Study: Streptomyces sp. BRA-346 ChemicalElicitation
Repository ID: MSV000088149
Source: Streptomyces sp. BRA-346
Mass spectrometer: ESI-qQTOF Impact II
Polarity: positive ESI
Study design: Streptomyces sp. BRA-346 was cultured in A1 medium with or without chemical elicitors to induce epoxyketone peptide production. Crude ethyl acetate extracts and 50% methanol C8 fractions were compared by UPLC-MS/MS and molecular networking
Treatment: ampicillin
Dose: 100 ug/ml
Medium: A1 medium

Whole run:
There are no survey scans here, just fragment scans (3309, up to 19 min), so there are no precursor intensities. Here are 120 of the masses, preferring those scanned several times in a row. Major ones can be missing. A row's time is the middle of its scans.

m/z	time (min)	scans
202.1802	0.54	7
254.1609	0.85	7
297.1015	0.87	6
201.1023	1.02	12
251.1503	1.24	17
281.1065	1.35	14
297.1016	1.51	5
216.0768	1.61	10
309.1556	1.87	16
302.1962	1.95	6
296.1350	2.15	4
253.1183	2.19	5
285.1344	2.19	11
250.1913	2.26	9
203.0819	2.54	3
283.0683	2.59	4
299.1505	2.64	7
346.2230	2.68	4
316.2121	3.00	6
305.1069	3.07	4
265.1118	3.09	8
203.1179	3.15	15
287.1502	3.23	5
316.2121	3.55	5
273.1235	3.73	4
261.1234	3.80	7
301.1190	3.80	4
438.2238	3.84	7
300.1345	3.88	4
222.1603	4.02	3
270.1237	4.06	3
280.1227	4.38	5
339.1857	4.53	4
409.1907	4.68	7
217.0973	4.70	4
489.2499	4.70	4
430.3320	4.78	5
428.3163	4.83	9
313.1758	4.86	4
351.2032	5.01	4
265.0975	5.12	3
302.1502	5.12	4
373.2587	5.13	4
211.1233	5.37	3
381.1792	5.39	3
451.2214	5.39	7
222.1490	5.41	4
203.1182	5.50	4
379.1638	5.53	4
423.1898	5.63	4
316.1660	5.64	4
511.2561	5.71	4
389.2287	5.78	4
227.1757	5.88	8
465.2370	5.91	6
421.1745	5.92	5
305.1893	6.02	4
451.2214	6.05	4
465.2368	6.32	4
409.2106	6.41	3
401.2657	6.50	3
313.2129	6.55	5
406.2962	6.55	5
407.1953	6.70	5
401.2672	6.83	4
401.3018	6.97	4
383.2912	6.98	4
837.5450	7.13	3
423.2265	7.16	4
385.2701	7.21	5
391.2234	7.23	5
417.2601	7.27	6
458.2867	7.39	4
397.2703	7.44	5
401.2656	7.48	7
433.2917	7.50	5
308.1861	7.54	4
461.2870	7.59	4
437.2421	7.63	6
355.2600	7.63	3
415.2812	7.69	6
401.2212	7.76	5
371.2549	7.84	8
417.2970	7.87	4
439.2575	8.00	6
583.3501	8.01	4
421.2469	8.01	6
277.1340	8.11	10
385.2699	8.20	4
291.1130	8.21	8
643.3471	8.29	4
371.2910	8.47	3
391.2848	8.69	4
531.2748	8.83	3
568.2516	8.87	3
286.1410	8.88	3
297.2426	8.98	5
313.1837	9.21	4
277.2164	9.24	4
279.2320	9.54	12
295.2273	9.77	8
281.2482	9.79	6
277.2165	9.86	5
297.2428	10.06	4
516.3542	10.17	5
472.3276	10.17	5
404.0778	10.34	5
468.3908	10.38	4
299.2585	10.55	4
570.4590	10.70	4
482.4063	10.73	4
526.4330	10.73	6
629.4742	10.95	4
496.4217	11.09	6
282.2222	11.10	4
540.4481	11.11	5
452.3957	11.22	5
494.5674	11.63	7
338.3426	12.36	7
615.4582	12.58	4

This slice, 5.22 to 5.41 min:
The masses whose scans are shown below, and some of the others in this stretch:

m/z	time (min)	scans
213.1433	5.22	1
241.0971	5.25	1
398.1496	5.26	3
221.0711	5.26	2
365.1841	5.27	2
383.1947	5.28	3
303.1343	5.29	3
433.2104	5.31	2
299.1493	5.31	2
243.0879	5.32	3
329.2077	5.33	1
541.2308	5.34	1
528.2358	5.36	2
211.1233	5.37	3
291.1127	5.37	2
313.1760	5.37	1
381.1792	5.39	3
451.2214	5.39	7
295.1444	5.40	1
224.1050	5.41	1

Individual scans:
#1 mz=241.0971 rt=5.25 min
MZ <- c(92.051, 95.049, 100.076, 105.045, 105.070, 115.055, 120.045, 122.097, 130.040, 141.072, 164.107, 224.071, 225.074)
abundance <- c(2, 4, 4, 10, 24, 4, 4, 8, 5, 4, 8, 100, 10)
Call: Ion C14H13N2O2+, likely [M+H]+ of C14H12N2O2; structure open. (p = 0.71).
Ranked candidates for C14H12N2O2 [M+H]+: OC1=NC(c2ccc(O)cc2)Nc2ccccc21, p=10%; not listed, p=90%
Peak formulas, by exact mass: 105.045 = C6H5N2+; 105.070 = C8H9+; 115.055 = C9H7+; 224.071 = C14H10NO2+

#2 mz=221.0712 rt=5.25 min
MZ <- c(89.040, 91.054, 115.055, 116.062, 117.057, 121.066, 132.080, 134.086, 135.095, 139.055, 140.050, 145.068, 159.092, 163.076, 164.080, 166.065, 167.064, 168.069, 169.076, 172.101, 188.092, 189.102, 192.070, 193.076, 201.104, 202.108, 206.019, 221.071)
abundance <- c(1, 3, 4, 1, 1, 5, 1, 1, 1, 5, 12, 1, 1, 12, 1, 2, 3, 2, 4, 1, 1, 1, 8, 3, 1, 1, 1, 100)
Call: Tentatively Canthin-6-one, O=c1ccc2nccc3c4ccccc4n1c23 or a related isomer (C14H8N2O, [M+H]+).

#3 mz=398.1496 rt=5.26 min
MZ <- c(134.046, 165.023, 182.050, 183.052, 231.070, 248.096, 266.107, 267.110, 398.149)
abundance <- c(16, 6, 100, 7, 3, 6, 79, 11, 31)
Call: Tentatively 2-Methylthioribosyl-trans-zeatin, CSc1nc(NCC=C(C)CO)c2ncn(C3OC(CO)C(O)C3O)c2n1 (C16H23N5O5S, [M+H]+). (p = 0.69).
Ranked candidates for C16H23N5O5S [M+H]+: 2-Methylthioribosyl-trans-zeatin, CSc1nc(NCC=C(C)CO)c2ncn(C3OC(CO)C(O)C3O)c2n1, p=69%; not listed, p=31%
Peak formulas, by exact mass: 134.046 = C5H4N5+; 398.149 = C16H24N5O5S+ (precursor)

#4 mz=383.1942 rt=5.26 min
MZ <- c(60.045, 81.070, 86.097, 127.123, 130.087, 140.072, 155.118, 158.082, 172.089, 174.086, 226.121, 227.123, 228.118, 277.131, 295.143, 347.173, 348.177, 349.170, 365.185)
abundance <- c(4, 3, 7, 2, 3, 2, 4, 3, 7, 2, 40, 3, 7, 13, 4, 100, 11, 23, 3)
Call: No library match. Formula: undetermined. Precursor loses 2 H2O to 347.173. By mass alone: 86.097 C5H12N+.

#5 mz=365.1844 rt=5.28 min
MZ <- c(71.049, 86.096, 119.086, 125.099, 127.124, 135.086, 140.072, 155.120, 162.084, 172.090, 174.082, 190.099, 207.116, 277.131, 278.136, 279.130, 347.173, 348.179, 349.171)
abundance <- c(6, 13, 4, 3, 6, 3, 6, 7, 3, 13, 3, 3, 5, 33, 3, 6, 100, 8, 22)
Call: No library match. Formula: undetermined. By mass alone: 140.072 C7H10NO2+, 86.096 C5H12N+.

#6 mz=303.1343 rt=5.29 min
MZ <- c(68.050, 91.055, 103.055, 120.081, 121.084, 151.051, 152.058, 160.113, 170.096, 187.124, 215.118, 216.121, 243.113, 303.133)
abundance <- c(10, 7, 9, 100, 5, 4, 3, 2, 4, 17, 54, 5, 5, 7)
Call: Ion C16H19N2O4+, likely [M+H]+ of C16H18N2O4; structure open. (p = 0.99). Class: Carboxylic acids and derivatives.
Peak formulas, by exact mass: 68.050 = C4H6N+; 91.055 = C7H7+; 103.055 = C8H7+; 120.081 = C8H10N+; 187.124 = C12H15N2+; 215.118 = C13H15N2O+; 243.113 = C14H15N2O2+; 303.133 = C16H19N2O4+ (precursor)

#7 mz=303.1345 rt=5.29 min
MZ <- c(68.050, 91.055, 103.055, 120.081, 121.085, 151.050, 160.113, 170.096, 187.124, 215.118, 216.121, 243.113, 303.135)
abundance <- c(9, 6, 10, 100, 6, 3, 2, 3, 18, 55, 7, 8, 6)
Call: Ion C16H19N2O4+, likely [M+H]+ of C16H18N2O4; structure open. (p = 0.99). Class: Carboxylic acids and derivatives.
Peak formulas, by exact mass: 68.050 = C4H6N+; 91.055 = C7H7+; 103.055 = C8H7+; 120.081 = C8H10N+; 187.124 = C12H15N2+; 215.118 = C13H15N2O+; 243.113 = C14H15N2O2+; 303.135 = C16H19N2O4+ (precursor)

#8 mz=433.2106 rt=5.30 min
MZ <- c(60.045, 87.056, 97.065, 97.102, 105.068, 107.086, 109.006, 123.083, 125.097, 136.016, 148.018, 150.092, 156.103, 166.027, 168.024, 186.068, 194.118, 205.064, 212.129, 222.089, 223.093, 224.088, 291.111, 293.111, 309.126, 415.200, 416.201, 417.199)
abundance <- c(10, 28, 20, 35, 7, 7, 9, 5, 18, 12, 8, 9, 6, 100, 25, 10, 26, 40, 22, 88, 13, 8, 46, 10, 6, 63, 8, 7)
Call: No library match. Tentative formulas, best first: C19H34N2O7P+, score 0.13. Precursor loses H2O to 415.200. By mass alone: 156.103 C8H14NO2+, 125.097 C8H13O+, 107.086 C8H11+, 97.102 C7H13+, 97.065 C6H9O+, 87.056 C3H7N2O+, 60.045 C2H6NO+.

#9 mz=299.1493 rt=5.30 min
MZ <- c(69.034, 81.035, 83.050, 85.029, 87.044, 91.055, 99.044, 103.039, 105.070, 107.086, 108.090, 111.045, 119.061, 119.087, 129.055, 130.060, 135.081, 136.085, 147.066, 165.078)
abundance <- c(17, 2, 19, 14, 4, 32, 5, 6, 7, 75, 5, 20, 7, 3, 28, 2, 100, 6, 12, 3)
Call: Ion C15H23O6+, likely [M+H]+ of C15H22O6; structure open. (p = 0.96).
Ranked candidates for C15H22O6 [M+H]+: Cc1ccc(C2OCC(O)C(C(O)C(O)CO)O2)cc1C, p=17%; Cc1ccc(C2OC(CO)C(O)C(C(O)CO)O2)cc1C, p=8%; Cc1ccc(C2OCC(O)C(C(O)C(O)CO)O2)c(C)c1, p=6%; not listed, p=69%
Peak formulas, by exact mass: 69.034 = C4H5O+; 83.050 = C5H7O+; 85.029 = C4H5O2+; 91.055 = C7H7+; 99.044 = C5H7O2+; 103.039 = C4H7O3+; 105.070 = C8H9+; 107.086 = C8H11+; 111.045 = C6H7O2+; 129.055 = C6H9O3+; 135.081 = C9H11O+; 147.066 = C6H11O4+

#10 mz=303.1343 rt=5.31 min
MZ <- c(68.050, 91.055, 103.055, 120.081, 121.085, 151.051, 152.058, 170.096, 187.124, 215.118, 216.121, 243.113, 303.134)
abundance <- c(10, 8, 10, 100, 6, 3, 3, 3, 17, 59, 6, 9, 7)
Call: Ion C16H19N2O4+, likely [M+H]+ of C16H18N2O4; structure open. (p = 0.99). Class: Carboxylic acids and derivatives.
Peak formulas, by exact mass: 68.050 = C4H6N+; 91.055 = C7H7+; 103.055 = C8H7+; 120.081 = C8H10N+; 187.124 = C12H15N2+; 215.118 = C13H15N2O+; 243.113 = C14H15N2O2+; 303.134 = C16H19N2O4+ (precursor)

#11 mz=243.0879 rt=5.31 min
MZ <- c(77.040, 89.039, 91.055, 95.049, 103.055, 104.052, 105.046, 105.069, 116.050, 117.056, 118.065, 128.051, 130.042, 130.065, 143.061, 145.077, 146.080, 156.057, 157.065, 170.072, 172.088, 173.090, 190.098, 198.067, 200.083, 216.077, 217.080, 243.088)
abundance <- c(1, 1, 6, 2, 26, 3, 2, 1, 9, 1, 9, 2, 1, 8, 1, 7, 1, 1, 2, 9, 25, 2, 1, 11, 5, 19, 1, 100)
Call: C12H10N4O2, seen as [M+H]+. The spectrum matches lumichrome, Cc1cc2nc3[nH]c(=O)[nH]c(=O)c3nc2cc1C (MSI level 2). (Pteridines and derivatives).
Peak formulas, by exact mass: 91.055 = C7H7+; 95.049 = C6H7O+; 103.055 = C8H7+; 116.050 = C8H6N+; 118.065 = C8H8N+; 130.065 = C9H8N+; 143.061 = C9H7N2+; 145.077 = C9H9N2+; 170.072 = C10H8N3+; 172.088 = C10H10N3+; 198.067 = C11H8N3O+; 200.083 = C11H10N3O+; 216.077 = C11H10N3O2+; 243.088 = C12H11N4O2+ (precursor)

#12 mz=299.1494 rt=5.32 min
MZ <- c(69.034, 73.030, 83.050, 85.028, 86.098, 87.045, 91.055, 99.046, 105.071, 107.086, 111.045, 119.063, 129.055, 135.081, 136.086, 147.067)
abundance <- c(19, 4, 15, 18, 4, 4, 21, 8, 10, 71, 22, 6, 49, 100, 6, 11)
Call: Ion C15H23O6+, likely [M+H]+ of C15H22O6; structure open. (p = 0.95).
Ranked candidates for C15H22O6 [M+H]+: Cc1ccc(C2OCC(O)C(C(O)C(O)CO)O2)cc1C, p=14%; Cc1ccc(C2OC(CO)C(O)C(C(O)CO)O2)cc1C, p=11%; Cc1ccc(C2OCC(O)C(C(O)C(O)CO)O2)c(C)c1, p=5%; not listed, p=70%
Peak formulas, by exact mass: 69.034 = C4H5O+; 73.030 = C3H5O2+; 83.050 = C5H7O+; 85.028 = C4H5O2+; 87.045 = C4H7O2+; 91.055 = C7H7+; 105.071 = C8H9+; 107.086 = C8H11+; 111.045 = C6H7O2+; 129.055 = C6H9O3+; 135.081 = C9H11O+

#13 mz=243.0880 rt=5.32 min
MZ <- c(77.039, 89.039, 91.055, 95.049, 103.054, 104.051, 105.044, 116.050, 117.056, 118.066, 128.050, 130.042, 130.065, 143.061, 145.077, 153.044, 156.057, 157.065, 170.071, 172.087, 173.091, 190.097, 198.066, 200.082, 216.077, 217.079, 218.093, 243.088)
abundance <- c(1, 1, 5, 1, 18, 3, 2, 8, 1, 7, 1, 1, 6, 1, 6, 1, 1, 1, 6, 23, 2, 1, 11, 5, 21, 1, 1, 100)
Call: [M+H]+, C12H10N4O2, Cc1cc2nc3[nH]c(=O)[nH]c(=O)c3nc2cc1C, lumichrome [level 2].
Peak formulas, by exact mass: 91.055 = C7H7+; 95.049 = C6H7O+; 103.054 = C8H7+; 116.050 = C8H6N+; 118.066 = C8H8N+; 130.065 = C9H8N+; 143.061 = C9H7N2+; 145.077 = C9H9N2+; 170.071 = C10H8N3+; 172.087 = C10H10N3+; 198.066 = C11H8N3O+; 200.082 = C11H10N3O+; 216.077 = C11H10N3O2+; 243.088 = C12H11N4O2+ (precursor)

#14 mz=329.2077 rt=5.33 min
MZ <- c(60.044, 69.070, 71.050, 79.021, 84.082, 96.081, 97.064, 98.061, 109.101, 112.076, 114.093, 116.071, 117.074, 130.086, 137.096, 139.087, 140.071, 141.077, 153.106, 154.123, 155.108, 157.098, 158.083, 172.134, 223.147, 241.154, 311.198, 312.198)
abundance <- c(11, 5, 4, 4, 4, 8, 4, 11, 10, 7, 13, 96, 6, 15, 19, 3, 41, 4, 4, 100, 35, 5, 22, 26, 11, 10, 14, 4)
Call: Ion C16H29N2O5+, likely [M+H]+ of C16H28N2O5; structure open. (p = 0.78). Class: Carboxylic acids and derivatives.
Ranked candidates for C16H28N2O5 [M+H]+: CCCC(=O)NC(CO)C(=O)NC(CC(C)C)C(=O)C1(C)CO1, p=20%; not listed, p=80%
Peak formulas, by exact mass: 60.044 = C2H6NO+; 69.070 = C5H9+; 96.081 = C6H10N+; 98.061 = C5H8NO+; 109.101 = C8H13+; 112.076 = C6H10NO+; 116.071 = C5H10NO2+; 130.086 = C6H12NO2+; 137.096 = C9H13O+; 140.071 = C7H10NO2+; 154.123 = C9H16NO+; 155.108 = C9H15O2+; 157.098 = C7H13N2O2+; 158.083 = C7H12NO3+; 172.134 = C9H18NO2+; 241.154 = C12H21N2O3+; 311.198 = C16H27N2O4+

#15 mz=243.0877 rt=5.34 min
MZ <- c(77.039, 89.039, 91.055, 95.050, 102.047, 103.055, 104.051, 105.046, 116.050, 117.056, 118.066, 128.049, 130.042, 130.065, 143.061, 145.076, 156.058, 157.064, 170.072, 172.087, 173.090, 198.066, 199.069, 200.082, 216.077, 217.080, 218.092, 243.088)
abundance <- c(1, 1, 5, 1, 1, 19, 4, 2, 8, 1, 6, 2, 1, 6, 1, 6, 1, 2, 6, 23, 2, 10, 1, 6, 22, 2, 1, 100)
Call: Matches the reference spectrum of lumichrome. Formula C12H10N4O2, ion [M+H]+, structure Cc1cc2nc3[nH]c(=O)[nH]c(=O)c3nc2cc1C. Regioisomers cannot be ruled out by MS2. Class: Organoheterocyclic compounds > Pteridines and derivatives.
Peak formulas, by exact mass: 91.055 = C7H7+; 95.050 = C6H7O+; 103.055 = C8H7+; 104.051 = C7H6N+; 116.050 = C8H6N+; 118.066 = C8H8N+; 130.065 = C9H8N+; 143.061 = C9H7N2+; 145.076 = C9H9N2+; 170.072 = C10H8N3+; 172.087 = C10H10N3+; 198.066 = C11H8N3O+; 200.082 = C11H10N3O+; 216.077 = C11H10N3O2+; 243.088 = C12H11N4O2+ (precursor)

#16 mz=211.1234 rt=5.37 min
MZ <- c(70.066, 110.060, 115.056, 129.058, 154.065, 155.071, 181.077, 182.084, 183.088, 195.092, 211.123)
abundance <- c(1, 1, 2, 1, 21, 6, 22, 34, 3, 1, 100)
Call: Tentatively 1-propyl-9H-pyrido[3,4-b]indole, CCCc1nccc2c1[nH]c1ccccc12 (C14H14N2, [M+H]+). (p = 0.67).
Ranked candidates for C14H14N2 [M+H]+: 1-propyl-9H-pyrido[3,4-b]indole, CCCc1nccc2c1[nH]c1ccccc12, p=67%; not listed, p=33%
Peak formulas, by exact mass: 154.065 = C11H8N+; 181.077 = C12H9N2+; 182.084 = C12H10N2+•; 211.123 = C14H15N2+ (precursor)

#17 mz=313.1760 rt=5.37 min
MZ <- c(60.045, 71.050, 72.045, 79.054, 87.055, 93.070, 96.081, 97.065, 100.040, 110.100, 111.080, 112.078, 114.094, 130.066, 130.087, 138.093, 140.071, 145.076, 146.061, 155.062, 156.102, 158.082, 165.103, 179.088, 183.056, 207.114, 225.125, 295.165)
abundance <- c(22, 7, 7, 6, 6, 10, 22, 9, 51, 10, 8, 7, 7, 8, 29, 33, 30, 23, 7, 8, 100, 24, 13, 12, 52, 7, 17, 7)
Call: The ion is C15H25N2O5+. (p = 0.96).
Peak formulas, by exact mass: 60.045 = C2H6NO+; 71.050 = C4H7O+; 72.045 = C3H6NO+; 79.054 = C6H7+; 87.055 = C3H7N2O+; 93.070 = C7H9+; 96.081 = C6H10N+; 97.065 = C6H9O+; 100.040 = C4H6NO2+; 130.066 = C9H8N+; 130.087 = C6H12NO2+; 138.093 = C8H12NO+; 140.071 = C7H10NO2+; 145.076 = C9H9N2+; 146.061 = C9H8NO+; 156.102 = C8H14NO2+; 158.082 = C7H12NO3+; 165.103 = C9H13N2O+; 207.114 = C11H15N2O2+; 225.125 = C11H17N2O3+

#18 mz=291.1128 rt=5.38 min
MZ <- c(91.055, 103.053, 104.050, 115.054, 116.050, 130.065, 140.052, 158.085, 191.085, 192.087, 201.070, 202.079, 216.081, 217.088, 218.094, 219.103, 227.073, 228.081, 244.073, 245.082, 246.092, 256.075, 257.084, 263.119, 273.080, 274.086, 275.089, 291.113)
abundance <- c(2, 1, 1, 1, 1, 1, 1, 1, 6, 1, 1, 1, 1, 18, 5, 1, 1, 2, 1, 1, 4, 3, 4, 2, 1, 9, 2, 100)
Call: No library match. Tentative formulas, best first: C10H19N4O4S+, score 0.40. Precursor loses NH3 to 274.086, CO to 263.119, H2O + NH3 to 256.075, CH3NO to 246.092. By mass alone: 115.054 C9H7+, 104.050 C7H6N+, 91.055 C7H7+.

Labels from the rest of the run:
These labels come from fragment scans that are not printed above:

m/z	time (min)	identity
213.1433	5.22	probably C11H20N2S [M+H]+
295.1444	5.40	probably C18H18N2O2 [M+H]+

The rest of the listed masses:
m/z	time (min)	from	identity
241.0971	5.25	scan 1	probably C14H12N2O2 [M+H]+
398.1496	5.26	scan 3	tentatively 2-Methylthioribosyl-trans-zeatin, C16H23N5O5S [M+H]+
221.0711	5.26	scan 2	tentatively Canthin-6-one or an isomer, C14H8N2O [M+H]+
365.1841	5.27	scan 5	unassigned
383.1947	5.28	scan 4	unassigned
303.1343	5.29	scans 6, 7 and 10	probably C16H18N2O4 [M+H]+
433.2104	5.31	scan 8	unassigned
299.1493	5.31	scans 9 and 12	probably C15H22O6 [M+H]+
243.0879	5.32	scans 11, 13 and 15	putatively lumichrome, C12H10N4O2 [M+H]+
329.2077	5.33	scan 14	probably C16H28N2O5 [M+H]+
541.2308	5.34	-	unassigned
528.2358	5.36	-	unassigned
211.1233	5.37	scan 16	tentatively 1-propyl-9H-pyrido[3,4-b]indole, C14H14N2 [M+H]+
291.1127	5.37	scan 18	unassigned
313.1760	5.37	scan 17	C15H25N2O5+
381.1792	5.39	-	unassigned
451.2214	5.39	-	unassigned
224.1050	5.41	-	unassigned